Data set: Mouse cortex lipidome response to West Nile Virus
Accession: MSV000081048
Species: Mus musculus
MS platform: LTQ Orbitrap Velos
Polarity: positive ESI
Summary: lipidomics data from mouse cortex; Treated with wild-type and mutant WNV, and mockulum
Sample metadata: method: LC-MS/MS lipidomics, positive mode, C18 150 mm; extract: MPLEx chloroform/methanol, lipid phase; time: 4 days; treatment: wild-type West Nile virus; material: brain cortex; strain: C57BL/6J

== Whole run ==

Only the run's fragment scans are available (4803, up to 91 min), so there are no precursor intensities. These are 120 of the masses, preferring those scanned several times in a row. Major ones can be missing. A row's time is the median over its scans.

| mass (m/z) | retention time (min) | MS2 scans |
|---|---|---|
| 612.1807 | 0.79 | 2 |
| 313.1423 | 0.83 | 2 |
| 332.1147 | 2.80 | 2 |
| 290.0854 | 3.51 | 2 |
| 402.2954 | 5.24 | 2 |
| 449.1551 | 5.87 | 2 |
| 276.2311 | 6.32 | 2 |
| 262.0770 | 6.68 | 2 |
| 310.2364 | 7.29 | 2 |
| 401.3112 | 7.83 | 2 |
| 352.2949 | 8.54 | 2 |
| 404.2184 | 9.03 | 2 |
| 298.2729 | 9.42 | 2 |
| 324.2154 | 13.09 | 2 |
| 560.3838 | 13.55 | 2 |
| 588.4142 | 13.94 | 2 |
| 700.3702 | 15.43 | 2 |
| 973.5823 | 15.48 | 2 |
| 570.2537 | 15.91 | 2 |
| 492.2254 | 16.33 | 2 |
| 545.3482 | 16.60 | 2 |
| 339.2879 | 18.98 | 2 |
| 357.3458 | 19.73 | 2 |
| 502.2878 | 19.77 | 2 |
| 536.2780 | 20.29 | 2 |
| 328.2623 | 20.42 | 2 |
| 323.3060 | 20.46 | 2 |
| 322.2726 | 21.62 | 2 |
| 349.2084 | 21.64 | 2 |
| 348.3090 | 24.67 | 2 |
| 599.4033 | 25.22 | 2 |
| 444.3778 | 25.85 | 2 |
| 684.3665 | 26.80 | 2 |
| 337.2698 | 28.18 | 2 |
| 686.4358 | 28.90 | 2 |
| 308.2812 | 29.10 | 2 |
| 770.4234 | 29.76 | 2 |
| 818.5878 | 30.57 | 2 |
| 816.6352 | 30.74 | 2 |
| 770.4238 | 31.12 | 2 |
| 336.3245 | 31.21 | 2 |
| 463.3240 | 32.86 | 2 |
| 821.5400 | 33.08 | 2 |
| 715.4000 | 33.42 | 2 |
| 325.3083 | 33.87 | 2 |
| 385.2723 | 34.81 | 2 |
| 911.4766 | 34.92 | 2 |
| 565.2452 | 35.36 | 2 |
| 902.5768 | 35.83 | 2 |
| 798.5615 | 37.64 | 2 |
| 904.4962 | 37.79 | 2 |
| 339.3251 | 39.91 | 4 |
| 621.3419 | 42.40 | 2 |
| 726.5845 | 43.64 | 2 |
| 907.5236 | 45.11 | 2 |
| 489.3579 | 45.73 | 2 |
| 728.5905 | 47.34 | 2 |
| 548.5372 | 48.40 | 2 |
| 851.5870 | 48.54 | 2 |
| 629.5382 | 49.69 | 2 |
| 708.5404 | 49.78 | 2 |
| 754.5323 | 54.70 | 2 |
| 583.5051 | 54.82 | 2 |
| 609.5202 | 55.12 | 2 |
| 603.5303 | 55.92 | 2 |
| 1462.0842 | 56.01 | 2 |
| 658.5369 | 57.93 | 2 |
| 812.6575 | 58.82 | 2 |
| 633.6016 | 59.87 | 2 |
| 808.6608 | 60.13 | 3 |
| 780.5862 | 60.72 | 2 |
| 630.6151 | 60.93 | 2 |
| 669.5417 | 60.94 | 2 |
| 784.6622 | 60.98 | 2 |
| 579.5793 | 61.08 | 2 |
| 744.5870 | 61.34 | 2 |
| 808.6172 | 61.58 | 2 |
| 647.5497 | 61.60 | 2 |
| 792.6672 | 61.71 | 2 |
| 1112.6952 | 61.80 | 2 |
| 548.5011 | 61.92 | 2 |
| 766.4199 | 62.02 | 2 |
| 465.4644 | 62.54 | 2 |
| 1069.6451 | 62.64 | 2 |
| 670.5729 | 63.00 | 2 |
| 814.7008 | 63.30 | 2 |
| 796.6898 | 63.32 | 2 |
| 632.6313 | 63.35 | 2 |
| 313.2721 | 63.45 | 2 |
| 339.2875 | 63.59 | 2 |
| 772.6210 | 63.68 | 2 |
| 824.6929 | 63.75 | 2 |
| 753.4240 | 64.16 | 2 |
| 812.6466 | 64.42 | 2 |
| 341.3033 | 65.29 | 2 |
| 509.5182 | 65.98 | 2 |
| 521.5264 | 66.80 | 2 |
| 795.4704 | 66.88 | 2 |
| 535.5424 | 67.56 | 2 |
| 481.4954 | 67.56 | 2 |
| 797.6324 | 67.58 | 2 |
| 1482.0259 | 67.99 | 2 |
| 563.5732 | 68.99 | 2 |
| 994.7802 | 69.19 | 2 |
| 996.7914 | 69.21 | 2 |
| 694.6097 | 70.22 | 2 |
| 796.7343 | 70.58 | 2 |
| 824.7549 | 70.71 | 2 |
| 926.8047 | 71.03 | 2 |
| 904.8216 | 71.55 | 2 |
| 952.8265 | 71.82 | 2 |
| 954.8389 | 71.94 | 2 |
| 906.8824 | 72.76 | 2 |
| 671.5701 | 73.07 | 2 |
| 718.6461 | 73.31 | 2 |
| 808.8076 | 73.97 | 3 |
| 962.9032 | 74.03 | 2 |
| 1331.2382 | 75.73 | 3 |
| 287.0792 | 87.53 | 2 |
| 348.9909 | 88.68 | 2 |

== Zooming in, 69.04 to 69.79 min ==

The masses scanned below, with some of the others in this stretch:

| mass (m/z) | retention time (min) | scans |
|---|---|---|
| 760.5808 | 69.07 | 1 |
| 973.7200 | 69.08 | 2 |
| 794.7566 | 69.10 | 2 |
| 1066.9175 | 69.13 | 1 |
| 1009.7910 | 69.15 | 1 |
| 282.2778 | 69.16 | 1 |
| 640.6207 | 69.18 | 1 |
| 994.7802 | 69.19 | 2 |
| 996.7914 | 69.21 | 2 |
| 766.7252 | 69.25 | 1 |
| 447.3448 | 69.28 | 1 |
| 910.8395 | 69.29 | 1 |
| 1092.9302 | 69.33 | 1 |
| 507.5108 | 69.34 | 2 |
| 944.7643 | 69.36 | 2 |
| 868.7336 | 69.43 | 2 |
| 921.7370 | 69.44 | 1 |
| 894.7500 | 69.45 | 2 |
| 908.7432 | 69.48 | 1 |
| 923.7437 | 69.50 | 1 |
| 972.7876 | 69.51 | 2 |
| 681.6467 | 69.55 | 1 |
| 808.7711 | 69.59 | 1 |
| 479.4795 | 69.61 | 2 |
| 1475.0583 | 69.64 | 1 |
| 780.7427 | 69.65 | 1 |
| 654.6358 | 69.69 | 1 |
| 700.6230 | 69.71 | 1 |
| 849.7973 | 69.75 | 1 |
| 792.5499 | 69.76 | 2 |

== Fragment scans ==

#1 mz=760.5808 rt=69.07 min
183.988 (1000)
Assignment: Best ion formula, uncertain: C42H83NO8P+. This scan alone may not settle the call.

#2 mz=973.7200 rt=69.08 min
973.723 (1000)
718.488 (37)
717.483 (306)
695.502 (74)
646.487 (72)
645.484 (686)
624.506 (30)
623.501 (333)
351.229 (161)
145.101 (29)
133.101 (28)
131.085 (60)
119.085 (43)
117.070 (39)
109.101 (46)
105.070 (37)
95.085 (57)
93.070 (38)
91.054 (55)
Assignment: Best ion formula, uncertain: C63H98NaO6+.
Assigned peaks:
  91.054 C7H7+
  93.070 C7H9+
  95.085 C7H11+
  105.070 C8H9+
  109.101 C8H13+
  117.070 C9H9+
  119.085 C9H11+
  131.085 C10H11+
  133.101 C10H13+
  145.101 C11H13+
  351.229 C22H32NaO2+
  717.483 C47H66NaO4+
  973.723 C63H98NaO6+ (precursor)

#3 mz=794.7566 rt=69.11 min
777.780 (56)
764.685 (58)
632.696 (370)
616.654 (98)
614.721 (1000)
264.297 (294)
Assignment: Best ion formula, uncertain: C50H100NO5+. This scan alone may not settle the call.

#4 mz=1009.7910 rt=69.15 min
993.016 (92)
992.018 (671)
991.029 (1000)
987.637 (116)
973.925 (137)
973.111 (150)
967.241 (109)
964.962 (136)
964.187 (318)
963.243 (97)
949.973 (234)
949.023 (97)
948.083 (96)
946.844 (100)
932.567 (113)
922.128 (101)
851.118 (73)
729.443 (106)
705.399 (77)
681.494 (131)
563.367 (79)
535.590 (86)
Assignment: Best ion formula, uncertain: C65H105N2O6+. This ion alone may not settle the call.

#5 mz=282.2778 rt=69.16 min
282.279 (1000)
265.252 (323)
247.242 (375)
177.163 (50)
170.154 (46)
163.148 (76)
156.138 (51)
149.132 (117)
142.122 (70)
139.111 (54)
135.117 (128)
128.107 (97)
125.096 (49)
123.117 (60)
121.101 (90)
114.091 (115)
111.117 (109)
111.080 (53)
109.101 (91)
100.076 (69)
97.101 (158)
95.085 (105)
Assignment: A weak lead: FA 18:1 amide, C18H35NO, [M+H]+.
Assigned peaks:
  95.085 C7H11+ loss of C11H25NO
  97.101 C7H13+ loss of C11H23NO
  100.076 C5H10NO+ loss of C13H26
  109.101 C8H13+ loss of C10H23NO
  111.080 C7H11O+ loss of C11H25N
  111.117 C8H15+ loss of C10H21NO
  114.091 C6H12NO+ loss of C12H24
  121.101 C9H13+
  123.117 C9H15+ loss of C9H21NO
  125.096 C8H13O+ loss of C10H23N
  128.107 C7H14NO+ loss of C11H22
  135.117 C10H15+
  139.111 C9H15O+ loss of C9H21N
  142.122 C8H16NO+ loss of C10H20
  149.132 C11H17+
  156.138 C9H18NO+ loss of C9H18
  170.154 C10H20NO+ loss of C8H16
  247.242 C18H31+ loss of H2O + NH3
  265.252 C18H33O+ loss of NH3
  282.279 C18H36NO+ (precursor)

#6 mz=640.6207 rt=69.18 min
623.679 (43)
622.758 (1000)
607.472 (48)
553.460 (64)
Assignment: Best ion formula, uncertain: C40H82NO4+. Much of the strong signal is not assigned to this ion.

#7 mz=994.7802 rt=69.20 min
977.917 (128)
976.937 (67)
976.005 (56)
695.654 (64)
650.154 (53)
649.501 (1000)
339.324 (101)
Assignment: The ion is C65H104NO6+. This scan alone may not settle the call.

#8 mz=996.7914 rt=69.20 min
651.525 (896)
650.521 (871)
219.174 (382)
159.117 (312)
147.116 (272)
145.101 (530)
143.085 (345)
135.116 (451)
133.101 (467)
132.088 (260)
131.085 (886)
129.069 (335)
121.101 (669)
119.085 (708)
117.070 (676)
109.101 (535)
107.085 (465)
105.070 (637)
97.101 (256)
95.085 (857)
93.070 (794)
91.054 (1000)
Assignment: Best ion formula, uncertain: C65H104NO6+.

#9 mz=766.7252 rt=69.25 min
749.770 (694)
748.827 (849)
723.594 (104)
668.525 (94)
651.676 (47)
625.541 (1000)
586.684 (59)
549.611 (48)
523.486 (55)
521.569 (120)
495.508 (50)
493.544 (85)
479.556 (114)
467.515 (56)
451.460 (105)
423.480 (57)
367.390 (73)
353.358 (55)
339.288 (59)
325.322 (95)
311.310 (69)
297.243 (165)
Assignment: Best ion formula, uncertain: C48H96NO5+. Much of the strong signal is not assigned to this ion.

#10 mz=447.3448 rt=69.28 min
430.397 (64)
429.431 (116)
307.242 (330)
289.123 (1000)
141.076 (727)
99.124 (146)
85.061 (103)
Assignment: Best ion formula, uncertain: C28H47O4+. This scan alone may not settle the call. Much of the strong signal is not assigned to this ion.

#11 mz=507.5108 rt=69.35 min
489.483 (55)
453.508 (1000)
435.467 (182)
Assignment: Best ion formula, uncertain: C34H67O2+. This scan alone may not settle the call. Much of the strong signal is not assigned to this ion.

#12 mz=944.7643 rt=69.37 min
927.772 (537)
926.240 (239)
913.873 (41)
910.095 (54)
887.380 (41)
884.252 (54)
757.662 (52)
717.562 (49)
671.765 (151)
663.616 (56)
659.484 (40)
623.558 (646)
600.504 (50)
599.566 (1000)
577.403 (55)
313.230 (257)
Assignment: Best ion formula, uncertain: C61H102NO6+.

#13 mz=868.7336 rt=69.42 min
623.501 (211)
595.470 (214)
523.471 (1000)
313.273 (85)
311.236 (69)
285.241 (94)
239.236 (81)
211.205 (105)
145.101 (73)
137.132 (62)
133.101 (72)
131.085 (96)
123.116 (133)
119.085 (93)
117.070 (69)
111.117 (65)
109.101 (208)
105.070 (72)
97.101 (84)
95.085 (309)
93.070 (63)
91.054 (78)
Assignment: Level 3: TG 52:6 | C55H94O6 | [M+NH4]+.
Assigned peaks:
  91.054 C7H7+
  93.070 C7H9+
  95.085 C7H11+
  97.101 C7H13+
  105.070 C8H9+
  109.101 C8H13+
  111.117 C8H15+
  117.070 C9H9+
  119.085 C9H11+
  123.116 C9H15+
  131.085 C10H11+
  133.101 C10H13+
  137.132 C10H17+
  145.101 C11H13+
  211.205 C14H27O+
  239.236 C16H31O+
  285.241 C17H33O3+
  311.236 C22H31O+
  313.273 C19H37O3+
  523.471 C33H63O4+
  595.470 C39H63O4+
  623.501 C41H67O4+

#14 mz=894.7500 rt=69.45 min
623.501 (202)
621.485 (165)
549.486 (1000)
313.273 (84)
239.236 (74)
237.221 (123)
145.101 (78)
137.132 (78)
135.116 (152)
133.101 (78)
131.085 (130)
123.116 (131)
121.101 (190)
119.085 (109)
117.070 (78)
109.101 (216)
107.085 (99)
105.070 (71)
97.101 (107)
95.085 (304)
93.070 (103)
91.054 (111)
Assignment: Level 3: TG 54:7 | C57H96O6 | [M+NH4]+. Only the total of carbons and double bonds is known.
Assigned peaks:
  91.054 C7H7+
  93.070 C7H9+
  95.085 C7H11+
  97.101 C7H13+
  105.070 C8H9+
  107.085 C8H11+
  109.101 C8H13+
  117.070 C9H9+
  119.085 C9H11+
  121.101 C9H13+
  123.116 C9H15+
  131.085 C10H11+
  133.101 C10H13+
  135.116 C10H15+
  137.132 C10H17+
  145.101 C11H13+
  237.221 C16H29O+
  239.236 C16H31O+
  313.273 C19H37O3+
  549.486 C35H65O4+
  621.485 C41H65O4+
  623.501 C41H67O4+

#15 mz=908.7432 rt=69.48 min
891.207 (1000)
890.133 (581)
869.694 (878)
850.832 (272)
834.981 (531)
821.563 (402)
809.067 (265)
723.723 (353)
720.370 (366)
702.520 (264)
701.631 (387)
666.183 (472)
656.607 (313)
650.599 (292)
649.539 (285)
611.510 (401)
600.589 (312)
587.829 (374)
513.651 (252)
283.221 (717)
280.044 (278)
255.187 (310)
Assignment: Best ion formula, uncertain: C54H103NO7P+.

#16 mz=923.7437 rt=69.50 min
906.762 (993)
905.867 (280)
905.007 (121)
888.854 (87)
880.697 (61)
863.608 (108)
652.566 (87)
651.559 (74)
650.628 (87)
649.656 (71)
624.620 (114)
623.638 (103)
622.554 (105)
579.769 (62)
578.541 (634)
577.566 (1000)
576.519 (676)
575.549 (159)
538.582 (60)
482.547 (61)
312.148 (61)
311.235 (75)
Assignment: Best ion formula, uncertain: C57H104KO6+. This scan alone may not settle the call.

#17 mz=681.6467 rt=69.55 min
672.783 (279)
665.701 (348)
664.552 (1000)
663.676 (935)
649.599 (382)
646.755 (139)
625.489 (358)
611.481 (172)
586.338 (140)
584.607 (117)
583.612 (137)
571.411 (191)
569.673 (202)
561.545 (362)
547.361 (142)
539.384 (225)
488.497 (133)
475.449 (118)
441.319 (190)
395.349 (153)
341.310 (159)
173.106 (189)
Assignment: Best ion formula, uncertain: C42H85N2O4+. This scan alone may not settle the call.

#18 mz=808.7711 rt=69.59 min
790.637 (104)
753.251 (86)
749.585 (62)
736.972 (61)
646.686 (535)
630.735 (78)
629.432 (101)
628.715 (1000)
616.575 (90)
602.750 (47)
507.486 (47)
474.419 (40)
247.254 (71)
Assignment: Best ion formula, uncertain: C51H102NO5+. This scan alone may not settle the call.

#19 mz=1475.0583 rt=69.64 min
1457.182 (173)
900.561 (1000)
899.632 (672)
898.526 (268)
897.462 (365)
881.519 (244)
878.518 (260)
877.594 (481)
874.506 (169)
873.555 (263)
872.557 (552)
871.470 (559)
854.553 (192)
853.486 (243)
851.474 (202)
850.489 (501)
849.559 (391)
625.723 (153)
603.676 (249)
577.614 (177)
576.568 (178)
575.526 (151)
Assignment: Best ion formula, uncertain: C81H154NO17P2+. This scan alone may not settle the call. Much of the strong signal is not assigned to this ion.

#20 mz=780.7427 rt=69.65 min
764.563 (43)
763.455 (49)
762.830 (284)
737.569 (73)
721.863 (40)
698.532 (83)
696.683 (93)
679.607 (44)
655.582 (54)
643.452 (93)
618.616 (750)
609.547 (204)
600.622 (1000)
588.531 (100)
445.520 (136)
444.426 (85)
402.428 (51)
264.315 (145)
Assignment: Best ion formula, uncertain: C49H98NO5+. This scan alone may not settle the call.

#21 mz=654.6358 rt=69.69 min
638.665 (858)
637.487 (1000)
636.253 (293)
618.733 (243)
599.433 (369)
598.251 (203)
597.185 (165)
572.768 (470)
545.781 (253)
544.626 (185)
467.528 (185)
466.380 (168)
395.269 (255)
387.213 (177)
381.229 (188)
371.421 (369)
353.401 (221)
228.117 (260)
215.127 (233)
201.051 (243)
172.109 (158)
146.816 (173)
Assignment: Best ion formula, uncertain: C41H84NO4+. This scan alone may not settle the call.

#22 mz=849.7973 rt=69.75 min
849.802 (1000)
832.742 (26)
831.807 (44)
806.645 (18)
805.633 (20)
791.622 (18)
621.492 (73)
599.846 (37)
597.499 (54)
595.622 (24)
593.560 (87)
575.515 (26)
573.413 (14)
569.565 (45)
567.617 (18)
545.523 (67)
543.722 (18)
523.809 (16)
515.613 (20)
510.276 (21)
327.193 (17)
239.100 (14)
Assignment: Best ion formula, uncertain: C53H105N2O5+. This scan alone may not settle the call.

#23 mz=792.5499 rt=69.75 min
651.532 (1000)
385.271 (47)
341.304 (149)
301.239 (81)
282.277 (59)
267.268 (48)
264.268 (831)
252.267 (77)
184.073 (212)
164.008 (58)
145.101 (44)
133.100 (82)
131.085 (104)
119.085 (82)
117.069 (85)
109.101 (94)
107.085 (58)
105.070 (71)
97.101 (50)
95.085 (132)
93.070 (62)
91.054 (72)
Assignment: The ion is C45H79NO8P+. Likely class: Glycerophospholipids.
Assigned peaks:
  91.054 C7H7+
  93.070 C7H9+
  95.085 C7H11+
  97.101 C7H13+
  105.070 C8H9+
  107.085 C8H11+
  109.101 C8H13+
  117.069 C9H9+
  119.085 C9H11+
  131.085 C10H11+
  133.100 C10H13+
  145.101 C11H13+
  184.073 C5H15NO4P+
  252.267 C17H34N+
  264.268 C18H34N+
  267.268 C18H35O+
  341.304 C21H41O3+
  651.532 C43H71O4+ loss of C2H8NO4P

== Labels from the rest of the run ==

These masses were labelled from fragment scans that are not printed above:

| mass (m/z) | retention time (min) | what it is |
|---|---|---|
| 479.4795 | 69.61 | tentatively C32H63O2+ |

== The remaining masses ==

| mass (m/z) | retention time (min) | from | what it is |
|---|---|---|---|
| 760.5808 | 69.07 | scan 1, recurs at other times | tentatively C42H83NO8P+ (perhaps background, or a peak's tail) |
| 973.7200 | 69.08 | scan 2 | tentatively C63H98NaO6+ |
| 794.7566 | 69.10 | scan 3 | tentatively C50H100NO5+ |
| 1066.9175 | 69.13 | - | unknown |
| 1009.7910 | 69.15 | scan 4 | tentatively C65H105N2O6+ |
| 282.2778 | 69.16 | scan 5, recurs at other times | tentatively FA 18:1 amide, C18H35NO [M+H]+, usually a lab contaminant (perhaps background, or a peak's tail) |
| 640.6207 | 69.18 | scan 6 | tentatively C40H82NO4+ (the spectrum may be mixed) |
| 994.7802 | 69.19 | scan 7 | probably C65H104NO6+ |
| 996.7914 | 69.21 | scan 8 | perhaps an isotope peak of C65H104NO6+ |
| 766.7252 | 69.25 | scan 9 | tentatively C48H96NO5+ (the spectrum may be mixed) |
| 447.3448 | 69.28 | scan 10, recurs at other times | tentatively C28H47O4+ (the spectrum may be mixed) (perhaps background, or a peak's tail) |
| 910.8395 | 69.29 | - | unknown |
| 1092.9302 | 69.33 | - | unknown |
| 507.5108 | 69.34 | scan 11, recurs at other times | tentatively C34H67O2+ (the spectrum may be mixed) (perhaps background, or a peak's tail) |
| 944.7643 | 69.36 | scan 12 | tentatively C61H102NO6+ |
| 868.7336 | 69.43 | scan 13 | TG 52:6, C55H94O6 [M+NH4]+ |
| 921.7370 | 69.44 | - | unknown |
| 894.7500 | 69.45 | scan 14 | TG 54:7, C57H96O6 [M+NH4]+ |
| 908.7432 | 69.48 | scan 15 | tentatively C54H103NO7P+ |
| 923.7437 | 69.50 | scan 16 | tentatively C57H104KO6+ |
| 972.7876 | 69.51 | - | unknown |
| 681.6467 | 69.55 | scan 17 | tentatively C42H85N2O4+ |
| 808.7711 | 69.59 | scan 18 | tentatively C51H102NO5+ |
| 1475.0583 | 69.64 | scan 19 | tentatively C81H154NO17P2+ (the spectrum may be mixed) |
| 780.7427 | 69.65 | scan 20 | tentatively C49H98NO5+ |
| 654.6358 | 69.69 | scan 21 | tentatively C41H84NO4+ |
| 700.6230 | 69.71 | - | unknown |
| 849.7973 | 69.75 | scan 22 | tentatively C53H105N2O5+ |
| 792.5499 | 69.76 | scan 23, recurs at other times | C45H79NO8P+ (perhaps background, or a peak's tail) |